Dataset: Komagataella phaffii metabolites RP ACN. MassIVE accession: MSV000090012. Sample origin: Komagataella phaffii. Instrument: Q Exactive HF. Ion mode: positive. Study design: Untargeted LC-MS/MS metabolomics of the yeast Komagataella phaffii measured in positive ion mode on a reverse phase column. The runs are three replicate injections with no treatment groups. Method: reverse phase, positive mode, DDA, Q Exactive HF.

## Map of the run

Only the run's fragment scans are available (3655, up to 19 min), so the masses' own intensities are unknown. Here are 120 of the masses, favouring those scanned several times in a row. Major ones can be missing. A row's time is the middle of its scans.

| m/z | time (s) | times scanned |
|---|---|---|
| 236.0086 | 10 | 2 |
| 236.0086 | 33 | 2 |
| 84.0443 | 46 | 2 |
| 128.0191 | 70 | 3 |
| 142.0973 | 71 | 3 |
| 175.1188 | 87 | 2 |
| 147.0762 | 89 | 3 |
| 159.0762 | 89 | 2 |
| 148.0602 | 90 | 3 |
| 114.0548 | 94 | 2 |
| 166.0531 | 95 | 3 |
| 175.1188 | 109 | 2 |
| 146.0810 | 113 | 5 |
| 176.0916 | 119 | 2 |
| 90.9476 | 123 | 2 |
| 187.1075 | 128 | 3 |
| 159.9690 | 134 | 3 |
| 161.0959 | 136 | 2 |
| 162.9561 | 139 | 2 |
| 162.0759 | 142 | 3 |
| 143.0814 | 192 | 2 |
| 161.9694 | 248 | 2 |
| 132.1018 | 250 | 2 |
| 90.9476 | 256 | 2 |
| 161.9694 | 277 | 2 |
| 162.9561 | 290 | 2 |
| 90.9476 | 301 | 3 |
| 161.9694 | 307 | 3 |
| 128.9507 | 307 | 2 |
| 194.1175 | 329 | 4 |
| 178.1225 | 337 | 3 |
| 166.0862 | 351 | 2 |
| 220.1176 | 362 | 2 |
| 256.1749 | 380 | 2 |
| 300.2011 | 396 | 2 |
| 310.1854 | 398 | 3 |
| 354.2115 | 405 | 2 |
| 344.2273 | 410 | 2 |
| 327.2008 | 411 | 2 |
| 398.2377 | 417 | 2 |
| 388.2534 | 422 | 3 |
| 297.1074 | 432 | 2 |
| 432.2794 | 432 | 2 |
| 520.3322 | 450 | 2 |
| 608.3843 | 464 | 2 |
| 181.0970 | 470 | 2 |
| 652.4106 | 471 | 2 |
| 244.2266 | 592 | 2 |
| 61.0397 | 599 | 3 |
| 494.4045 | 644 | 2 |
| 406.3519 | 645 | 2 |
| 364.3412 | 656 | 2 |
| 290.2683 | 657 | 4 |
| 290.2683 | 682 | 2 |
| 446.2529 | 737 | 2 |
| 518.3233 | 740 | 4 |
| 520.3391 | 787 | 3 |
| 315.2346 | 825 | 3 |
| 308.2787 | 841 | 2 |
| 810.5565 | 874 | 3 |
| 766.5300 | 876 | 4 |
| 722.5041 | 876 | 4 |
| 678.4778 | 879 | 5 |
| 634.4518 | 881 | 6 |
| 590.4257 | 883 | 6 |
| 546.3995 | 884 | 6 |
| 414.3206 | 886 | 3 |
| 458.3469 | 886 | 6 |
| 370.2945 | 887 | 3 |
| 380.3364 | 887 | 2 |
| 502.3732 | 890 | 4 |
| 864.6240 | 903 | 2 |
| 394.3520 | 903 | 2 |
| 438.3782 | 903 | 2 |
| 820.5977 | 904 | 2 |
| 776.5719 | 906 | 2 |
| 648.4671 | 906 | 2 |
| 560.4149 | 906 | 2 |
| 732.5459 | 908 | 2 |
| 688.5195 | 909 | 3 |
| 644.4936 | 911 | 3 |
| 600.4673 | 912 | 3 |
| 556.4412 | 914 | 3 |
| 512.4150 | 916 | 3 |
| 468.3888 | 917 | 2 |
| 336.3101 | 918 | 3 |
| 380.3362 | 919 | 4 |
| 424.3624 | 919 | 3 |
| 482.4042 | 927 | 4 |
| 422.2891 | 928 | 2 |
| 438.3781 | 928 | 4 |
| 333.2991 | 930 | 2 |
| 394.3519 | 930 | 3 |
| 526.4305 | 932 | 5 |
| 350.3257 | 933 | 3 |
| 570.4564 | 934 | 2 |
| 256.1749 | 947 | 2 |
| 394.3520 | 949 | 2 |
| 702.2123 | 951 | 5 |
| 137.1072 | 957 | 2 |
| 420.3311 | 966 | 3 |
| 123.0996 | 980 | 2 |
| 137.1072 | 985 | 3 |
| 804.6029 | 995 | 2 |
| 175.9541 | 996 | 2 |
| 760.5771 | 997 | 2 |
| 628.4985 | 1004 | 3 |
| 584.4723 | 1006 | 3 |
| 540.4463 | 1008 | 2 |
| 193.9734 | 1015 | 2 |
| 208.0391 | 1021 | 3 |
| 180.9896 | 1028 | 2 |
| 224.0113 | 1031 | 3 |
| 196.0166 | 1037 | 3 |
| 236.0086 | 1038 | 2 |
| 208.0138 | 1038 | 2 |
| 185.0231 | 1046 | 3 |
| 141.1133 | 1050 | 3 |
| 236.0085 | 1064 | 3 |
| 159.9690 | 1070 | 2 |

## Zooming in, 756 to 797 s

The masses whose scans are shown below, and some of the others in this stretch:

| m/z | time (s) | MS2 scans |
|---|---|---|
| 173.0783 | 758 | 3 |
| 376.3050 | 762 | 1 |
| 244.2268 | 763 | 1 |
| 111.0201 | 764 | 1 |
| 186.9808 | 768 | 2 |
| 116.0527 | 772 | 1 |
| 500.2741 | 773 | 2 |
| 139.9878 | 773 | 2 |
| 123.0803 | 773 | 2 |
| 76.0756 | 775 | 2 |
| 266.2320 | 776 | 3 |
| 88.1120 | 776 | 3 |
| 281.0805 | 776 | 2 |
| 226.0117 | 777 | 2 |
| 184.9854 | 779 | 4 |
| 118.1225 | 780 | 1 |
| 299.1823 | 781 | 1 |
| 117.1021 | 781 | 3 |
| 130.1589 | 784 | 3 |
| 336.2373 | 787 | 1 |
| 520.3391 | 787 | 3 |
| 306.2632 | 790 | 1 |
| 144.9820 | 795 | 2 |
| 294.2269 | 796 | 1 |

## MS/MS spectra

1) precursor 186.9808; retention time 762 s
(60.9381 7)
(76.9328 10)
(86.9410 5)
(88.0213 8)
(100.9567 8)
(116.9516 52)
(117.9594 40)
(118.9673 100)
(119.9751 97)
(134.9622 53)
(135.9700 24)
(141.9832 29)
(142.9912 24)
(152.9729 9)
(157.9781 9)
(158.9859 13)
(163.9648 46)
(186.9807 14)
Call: Reads as inorganic or metal-containing ion. Estimated probability 0.80.

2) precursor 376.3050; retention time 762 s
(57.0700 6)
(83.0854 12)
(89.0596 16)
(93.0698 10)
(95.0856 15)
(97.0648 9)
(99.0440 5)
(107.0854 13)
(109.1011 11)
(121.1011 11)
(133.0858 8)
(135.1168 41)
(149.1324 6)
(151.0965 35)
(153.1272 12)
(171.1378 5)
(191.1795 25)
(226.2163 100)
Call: Ion formula C20H42NO5+; adduct and structure open. Estimated probability 0.97.
Annotated peaks: 226.2163 = C14H28NO+; 191.1795 = C14H23+; 171.1378 = C10H19O2+; 153.1272 = C10H17O+; 151.0965 = C6H15O4+; 149.1324 = C11H17+; 135.1168 = C10H15+; 121.1011 = C9H13+; 109.1011 = C8H13+; 107.0854 = C8H11+; 99.0440 = C5H7O2+; 97.0648 = C6H9O+; 95.0856 = C7H11+; 93.0698 = C7H9+; 83.0854 = C6H11+; 57.0700 = C4H9+

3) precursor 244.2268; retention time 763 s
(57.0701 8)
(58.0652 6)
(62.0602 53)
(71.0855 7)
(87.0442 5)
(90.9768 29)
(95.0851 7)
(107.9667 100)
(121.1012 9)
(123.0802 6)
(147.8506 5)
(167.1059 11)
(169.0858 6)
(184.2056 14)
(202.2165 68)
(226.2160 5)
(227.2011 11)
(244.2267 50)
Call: Lipid: NAE 12:0 (C14H29NO2, [M+H]+).
Annotated peaks: 244.2267 = precursor; 227.2011 = C14H27O2+; 226.2160 = C14H28NO+; 202.2165 = C12H28NO+; 184.2056 = C12H26N+; 123.0802 = C8H11O+; 121.1012 = C9H13+; 95.0851 = C7H11+; 87.0442 = C4H7O2+; 71.0855 = C5H11+; 62.0602 = C2H8NO+; 58.0652 = C3H8N+; 57.0701 = C4H9+

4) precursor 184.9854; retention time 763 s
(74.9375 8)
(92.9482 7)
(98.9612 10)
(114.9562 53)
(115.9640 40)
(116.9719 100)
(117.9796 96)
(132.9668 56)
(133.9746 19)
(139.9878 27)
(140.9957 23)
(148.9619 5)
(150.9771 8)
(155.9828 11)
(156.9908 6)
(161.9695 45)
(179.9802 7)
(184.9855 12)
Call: Reads as inorganic or metal-containing ion. Estimated probability 0.80.

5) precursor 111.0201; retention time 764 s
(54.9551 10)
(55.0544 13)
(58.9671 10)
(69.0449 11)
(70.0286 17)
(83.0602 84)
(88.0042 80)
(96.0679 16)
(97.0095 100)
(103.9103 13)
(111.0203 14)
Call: No confident formula. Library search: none.

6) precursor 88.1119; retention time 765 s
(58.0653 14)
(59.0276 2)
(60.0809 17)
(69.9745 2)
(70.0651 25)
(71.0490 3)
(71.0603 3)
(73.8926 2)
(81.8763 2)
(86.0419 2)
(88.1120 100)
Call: Ion C5H14N+, likely [M+H]+ of C5H13N; structure open.

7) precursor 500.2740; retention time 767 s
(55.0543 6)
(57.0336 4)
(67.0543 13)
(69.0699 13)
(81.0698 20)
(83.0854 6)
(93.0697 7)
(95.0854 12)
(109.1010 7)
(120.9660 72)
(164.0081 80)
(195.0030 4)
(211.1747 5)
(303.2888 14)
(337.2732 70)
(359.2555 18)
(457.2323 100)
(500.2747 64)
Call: Lipid LPE 18:2 (C23H44NO7P, [M+Na]+); chains and positions are not fixed. Estimated probability 0.91.
Annotated peaks: 500.2747 = precursor; 457.2323 = C21H39NaO7P+; 359.2555 = C21H36NaO3+; 337.2732 = C21H37O3+; 303.2888 = C18H39O3+; 195.0030 = C3H9NaO6P+; 164.0081 = C2H8NNaO4P+; 109.1010 = C8H13+; 95.0854 = C7H11+; 93.0697 = C7H9+; 83.0854 = C6H11+; 81.0698 = C6H9+; 69.0699 = C5H9+; 67.0543 = C5H7+; 57.0336 = C3H5O+; 55.0543 = C4H7+

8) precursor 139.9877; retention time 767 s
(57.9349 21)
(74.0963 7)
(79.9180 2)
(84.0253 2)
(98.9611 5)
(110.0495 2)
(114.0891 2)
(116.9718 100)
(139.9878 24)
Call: Reads as inorganic or metal-containing ion. A better scan would help confirm this. Estimated probability 0.78.

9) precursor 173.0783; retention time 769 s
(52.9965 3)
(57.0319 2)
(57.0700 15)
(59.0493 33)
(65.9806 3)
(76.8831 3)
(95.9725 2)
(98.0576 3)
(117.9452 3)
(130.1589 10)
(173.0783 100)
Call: Tentative composition C6H14NaO4+. Estimated probability 0.87.
Possible structures for C6H14O4 [M+Na]+ (probability): Triethylene glycol, OCCOCCOCCO: 35%; other: 65%
Annotated peaks: 173.0783 = precursor; 59.0493 = C3H7O+; 57.0700 = C4H9+

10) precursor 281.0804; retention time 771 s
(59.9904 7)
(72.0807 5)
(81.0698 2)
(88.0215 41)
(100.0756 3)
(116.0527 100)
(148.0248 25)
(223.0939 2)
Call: [M+H]+ of C10H20N2OS3, probably S-(diethylcarbamothioylsulfanyl) N,N-diethylcarbamothioate, CCN(CC)C(=O)SSC(=S)N(CC)CC. Estimated probability 0.73.
Possible structures for C10H20N2OS3 [M+H]+ (probability): S-(diethylcarbamothioylsulfanyl) N,N-diethylcarbamothioate, CCN(CC)C(=O)SSC(=S)N(CC)CC: 73%; other: 27%
Annotated peaks: 148.0248 = C5H10NS2+; 116.0527 = C5H10NS+; 88.0215 = C3H6NS+; 72.0807 = C4H10N+; 59.9904 = CH2NS+

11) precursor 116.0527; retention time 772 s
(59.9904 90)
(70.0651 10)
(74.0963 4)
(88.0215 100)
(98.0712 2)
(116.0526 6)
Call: Ion C5H10NS+, likely [M+H]+ of C5H9NS; structure open. Estimated probability 0.90.
Possible structures for C5H9NS [M+H]+ (probability): Butyl isothiocyanate, CCCCN=C=S: 18%; butyl thiocyanate, CCCCSC#N: 7%; 2-isothiocyanatobutane, CCC(C)N=C=S: 5%; other: 70%
Annotated peaks: 116.0526 = precursor; 88.0215 = C3H6NS+; 70.0651 = C4H8N+; 59.9904 = CH2NS+

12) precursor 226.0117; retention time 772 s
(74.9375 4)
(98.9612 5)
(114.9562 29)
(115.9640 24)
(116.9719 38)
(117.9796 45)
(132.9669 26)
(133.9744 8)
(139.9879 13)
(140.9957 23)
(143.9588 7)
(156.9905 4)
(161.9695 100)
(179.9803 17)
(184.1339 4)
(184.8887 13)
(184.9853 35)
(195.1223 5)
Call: Reads as inorganic or metal-containing ion. Estimated probability 0.80.

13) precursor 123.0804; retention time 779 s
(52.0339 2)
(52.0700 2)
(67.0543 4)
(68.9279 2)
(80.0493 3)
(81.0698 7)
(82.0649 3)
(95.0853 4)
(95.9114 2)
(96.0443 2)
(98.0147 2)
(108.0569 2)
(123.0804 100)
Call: Ion formula C8H11O+; adduct and structure open.

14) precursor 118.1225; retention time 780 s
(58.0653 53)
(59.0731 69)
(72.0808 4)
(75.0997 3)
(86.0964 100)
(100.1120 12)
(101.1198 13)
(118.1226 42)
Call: Ion formula C6H16NO+; adduct and structure open. Estimated probability 1.00.
Possible structures for C6H15NO [M+H]+ (probability): N,N-diethylethanamine oxide, CC[N+]([O-])(CC)CC: 10%; other: 90%
Annotated peaks: 118.1226 = precursor; 100.1120 = C6H14N+; 86.0964 = C5H12N+; 72.0808 = C4H10N+; 58.0653 = C3H8N+

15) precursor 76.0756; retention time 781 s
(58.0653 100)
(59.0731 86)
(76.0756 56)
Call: Likely Trimethylamine N-oxide, C[N+](C)(C)[O-] or a close isomer (C3H9NO, [M+H]+). Estimated probability 0.83.
Possible structures for C3H9NO [M+H]+ (probability): Trimethylamine N-oxide, C[N+](C)(C)[O-]: 45%; other: 55%
Annotated peaks: 76.0756 = precursor; 58.0653 = C3H8N+

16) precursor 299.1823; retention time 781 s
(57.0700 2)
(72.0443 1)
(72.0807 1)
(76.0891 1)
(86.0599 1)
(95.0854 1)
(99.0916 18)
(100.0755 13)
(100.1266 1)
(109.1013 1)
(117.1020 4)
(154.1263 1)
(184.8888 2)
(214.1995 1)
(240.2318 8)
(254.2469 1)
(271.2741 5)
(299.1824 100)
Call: By mass alone: 117.1020 C5H13N2O+, 100.0755 C5H10NO+, 99.0916 C5H11N2+, 95.0854 C7H11+, 86.0599 C4H8NO+, 72.0807 C4H10N+, 72.0443 C3H6NO+, 57.0700 C4H9+. No confident formula. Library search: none.

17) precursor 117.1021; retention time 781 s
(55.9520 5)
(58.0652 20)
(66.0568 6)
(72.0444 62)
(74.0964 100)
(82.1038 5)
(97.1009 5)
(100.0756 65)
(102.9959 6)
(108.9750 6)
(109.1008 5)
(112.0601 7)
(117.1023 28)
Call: Ion formula C5H13N2O+; adduct and structure open. Estimated probability 1.00.
Annotated peaks: 117.1023 = precursor; 100.0756 = C5H10NO+; 74.0964 = C4H12N+; 72.0444 = C3H6NO+; 58.0652 = C3H8N+

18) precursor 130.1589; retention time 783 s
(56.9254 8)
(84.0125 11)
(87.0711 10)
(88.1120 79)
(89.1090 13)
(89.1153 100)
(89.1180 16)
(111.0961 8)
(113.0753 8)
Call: Ion formula C8H20N+; adduct and structure open. Some main peaks are unassigned, so the spectrum may be mixed.

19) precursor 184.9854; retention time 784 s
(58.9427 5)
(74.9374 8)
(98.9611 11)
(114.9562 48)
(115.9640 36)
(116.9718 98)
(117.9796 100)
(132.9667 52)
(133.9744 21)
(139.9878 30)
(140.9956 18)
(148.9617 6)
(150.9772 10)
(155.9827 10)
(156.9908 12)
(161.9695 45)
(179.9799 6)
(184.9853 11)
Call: Reads as inorganic or metal-containing ion. Estimated probability 0.80.

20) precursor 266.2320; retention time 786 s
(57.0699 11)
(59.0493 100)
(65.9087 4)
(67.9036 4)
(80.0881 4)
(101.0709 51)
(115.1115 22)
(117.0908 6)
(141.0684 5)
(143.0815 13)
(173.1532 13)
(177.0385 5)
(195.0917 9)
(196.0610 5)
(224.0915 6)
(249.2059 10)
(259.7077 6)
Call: Ion C13H32NO4+, likely [M+NH4]+ of C13H28O4; structure open. Estimated probability 0.96.
Possible structures for C13H28O4 [M+NH4]+ (probability): 3-[3-(3-butoxypropoxy)propoxy]propan-1-ol, CCCCOCCCOCCCOCCCO: 46%; Tri(propylene glycol) butyl ether, CCCCOCC(C)OCC(C)OCC(C)O: 14%; 2-[2-(2-butoxypropoxy)propoxy]propan-1-ol, CCCCOC(C)COC(C)COC(C)CO: 5%; other: 35%
Annotated peaks: 249.2059 = C13H29O4+; 173.1532 = C10H21O2+; 117.0908 = C6H13O2+; 115.1115 = C7H15O+; 59.0493 = C3H7O+; 57.0699 = C4H9+

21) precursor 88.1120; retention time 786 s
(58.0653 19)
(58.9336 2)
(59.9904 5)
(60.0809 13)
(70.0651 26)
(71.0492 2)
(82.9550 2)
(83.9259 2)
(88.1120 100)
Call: Ion C5H14N+, likely [M+H]+ of C5H13N; structure open. Estimated probability 0.85.
Possible structures for C5H13N [M+H]+ (probability): N-ethylpropan-1-amine, CCCNCC: 6%; N-ethylpropan-2-amine, CCNC(C)C: 6%; Isoamylamine, CC(C)CCN: 6%; Pentylamine, CCCCCN: 5%; N,N-dimethylpropan-1-amine, CCCN(C)C: 4%; other: 73%
Annotated peaks: 88.1120 = precursor; 60.0809 = C3H10N+; 58.0653 = C3H8N+

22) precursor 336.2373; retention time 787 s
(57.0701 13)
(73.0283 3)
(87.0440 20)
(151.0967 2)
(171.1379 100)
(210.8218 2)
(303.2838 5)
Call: Ion formula C16H34NO6+; adduct and structure open. Estimated probability 0.90. Likely class: Fatty Acyls.
Annotated peaks: 171.1379 = C10H19O2+; 87.0440 = C4H7O2+; 57.0701 = C4H9+

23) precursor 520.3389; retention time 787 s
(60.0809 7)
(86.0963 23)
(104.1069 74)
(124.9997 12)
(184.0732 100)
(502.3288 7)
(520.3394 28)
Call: [M+H]+ of LPC 18:2, C26H50NO7P (rule-based lipid annotation).
Annotated peaks: 520.3394 = precursor; 502.3288 = C26H49NO6P+; 184.0732 = C5H15NO4P+; 124.9997 = C2H6O4P+; 104.1069 = C5H14NO+; 86.0963 = C5H12N+; 60.0809 = C3H10N+

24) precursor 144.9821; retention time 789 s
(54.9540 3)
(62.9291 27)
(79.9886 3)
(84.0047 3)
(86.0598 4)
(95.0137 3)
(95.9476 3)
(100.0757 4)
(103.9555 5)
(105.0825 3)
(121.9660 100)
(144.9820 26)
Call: Reads as inorganic or metal-containing ion. A better scan would help confirm this. Estimated probability 0.78.

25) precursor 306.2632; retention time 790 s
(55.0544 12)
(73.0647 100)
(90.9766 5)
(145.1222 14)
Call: Tentative composition C16H36NO4+. Estimated probability 0.66.
Possible structures for C16H32O4 [M+NH4]+ (probability): 1,6,11,16-tetraoxacycloicosane, C1CCOCCCCOCCCCOCCCCOC1: 18%; other: 82%
Annotated peaks: 145.1222 = C8H17O2+; 73.0647 = C4H9O+; 55.0544 = C4H7+

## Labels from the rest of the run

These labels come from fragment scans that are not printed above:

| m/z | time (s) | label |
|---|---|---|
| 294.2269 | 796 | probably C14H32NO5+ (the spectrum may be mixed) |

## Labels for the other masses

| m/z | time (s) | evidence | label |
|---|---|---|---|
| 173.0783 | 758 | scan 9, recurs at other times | tentatively C6H14NaO4+ (perhaps background, or a peak's tail) |
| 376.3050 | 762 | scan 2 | C20H42NO5+ |
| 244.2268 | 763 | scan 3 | NAE 12:0, C14H29NO2 [M+H]+ |
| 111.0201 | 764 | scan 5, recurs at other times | no label (perhaps background, or a peak's tail) |
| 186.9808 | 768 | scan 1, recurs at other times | probably an inorganic or metal-containing ion (perhaps background, or a peak's tail) |
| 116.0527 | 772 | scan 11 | probably C5H9NS [M+H]+ |
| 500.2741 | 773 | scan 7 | LPE 18:2, C23H44NO7P [M+Na]+ |
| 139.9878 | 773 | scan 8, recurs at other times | probably an inorganic or metal-containing ion (perhaps background, or a peak's tail) |
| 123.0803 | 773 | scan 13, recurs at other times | probably C8H11O+ (perhaps background, or a peak's tail) |
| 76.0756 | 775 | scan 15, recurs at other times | likely Trimethylamine N-oxide or an isomer, C3H9NO [M+H]+ (perhaps background, or a peak's tail) |
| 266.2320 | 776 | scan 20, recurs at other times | probably C13H28O4 [M+NH4]+ (perhaps background, or a peak's tail) |
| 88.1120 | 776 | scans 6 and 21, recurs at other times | probably C5H13N [M+H]+ (perhaps background, or a peak's tail) |
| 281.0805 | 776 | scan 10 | likely S-(diethylcarbamothioylsulfanyl) N,N-diethylcarbamothioate, C10H20N2OS3 [M+H]+, usually a lab contaminant |
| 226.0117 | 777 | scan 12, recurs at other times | probably an inorganic or metal-containing ion (perhaps background, or a peak's tail) |
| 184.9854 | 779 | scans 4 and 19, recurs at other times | probably an inorganic or metal-containing ion (perhaps background, or a peak's tail) |
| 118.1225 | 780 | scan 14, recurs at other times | C6H16NO+ (perhaps background, or a peak's tail) |
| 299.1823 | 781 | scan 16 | no label |
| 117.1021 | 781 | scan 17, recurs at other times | C5H13N2O+ (perhaps background, or a peak's tail) |
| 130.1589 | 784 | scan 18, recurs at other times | probably C8H20N+ (the spectrum may be mixed) (perhaps background, or a peak's tail) |
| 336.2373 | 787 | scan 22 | C16H34NO6+ |
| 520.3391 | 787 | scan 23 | LPC 18:2, C26H50NO7P [M+H]+ |
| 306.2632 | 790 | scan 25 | tentatively C16H36NO4+ |
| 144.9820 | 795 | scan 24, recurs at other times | probably an inorganic or metal-containing ion (perhaps background, or a peak's tail) |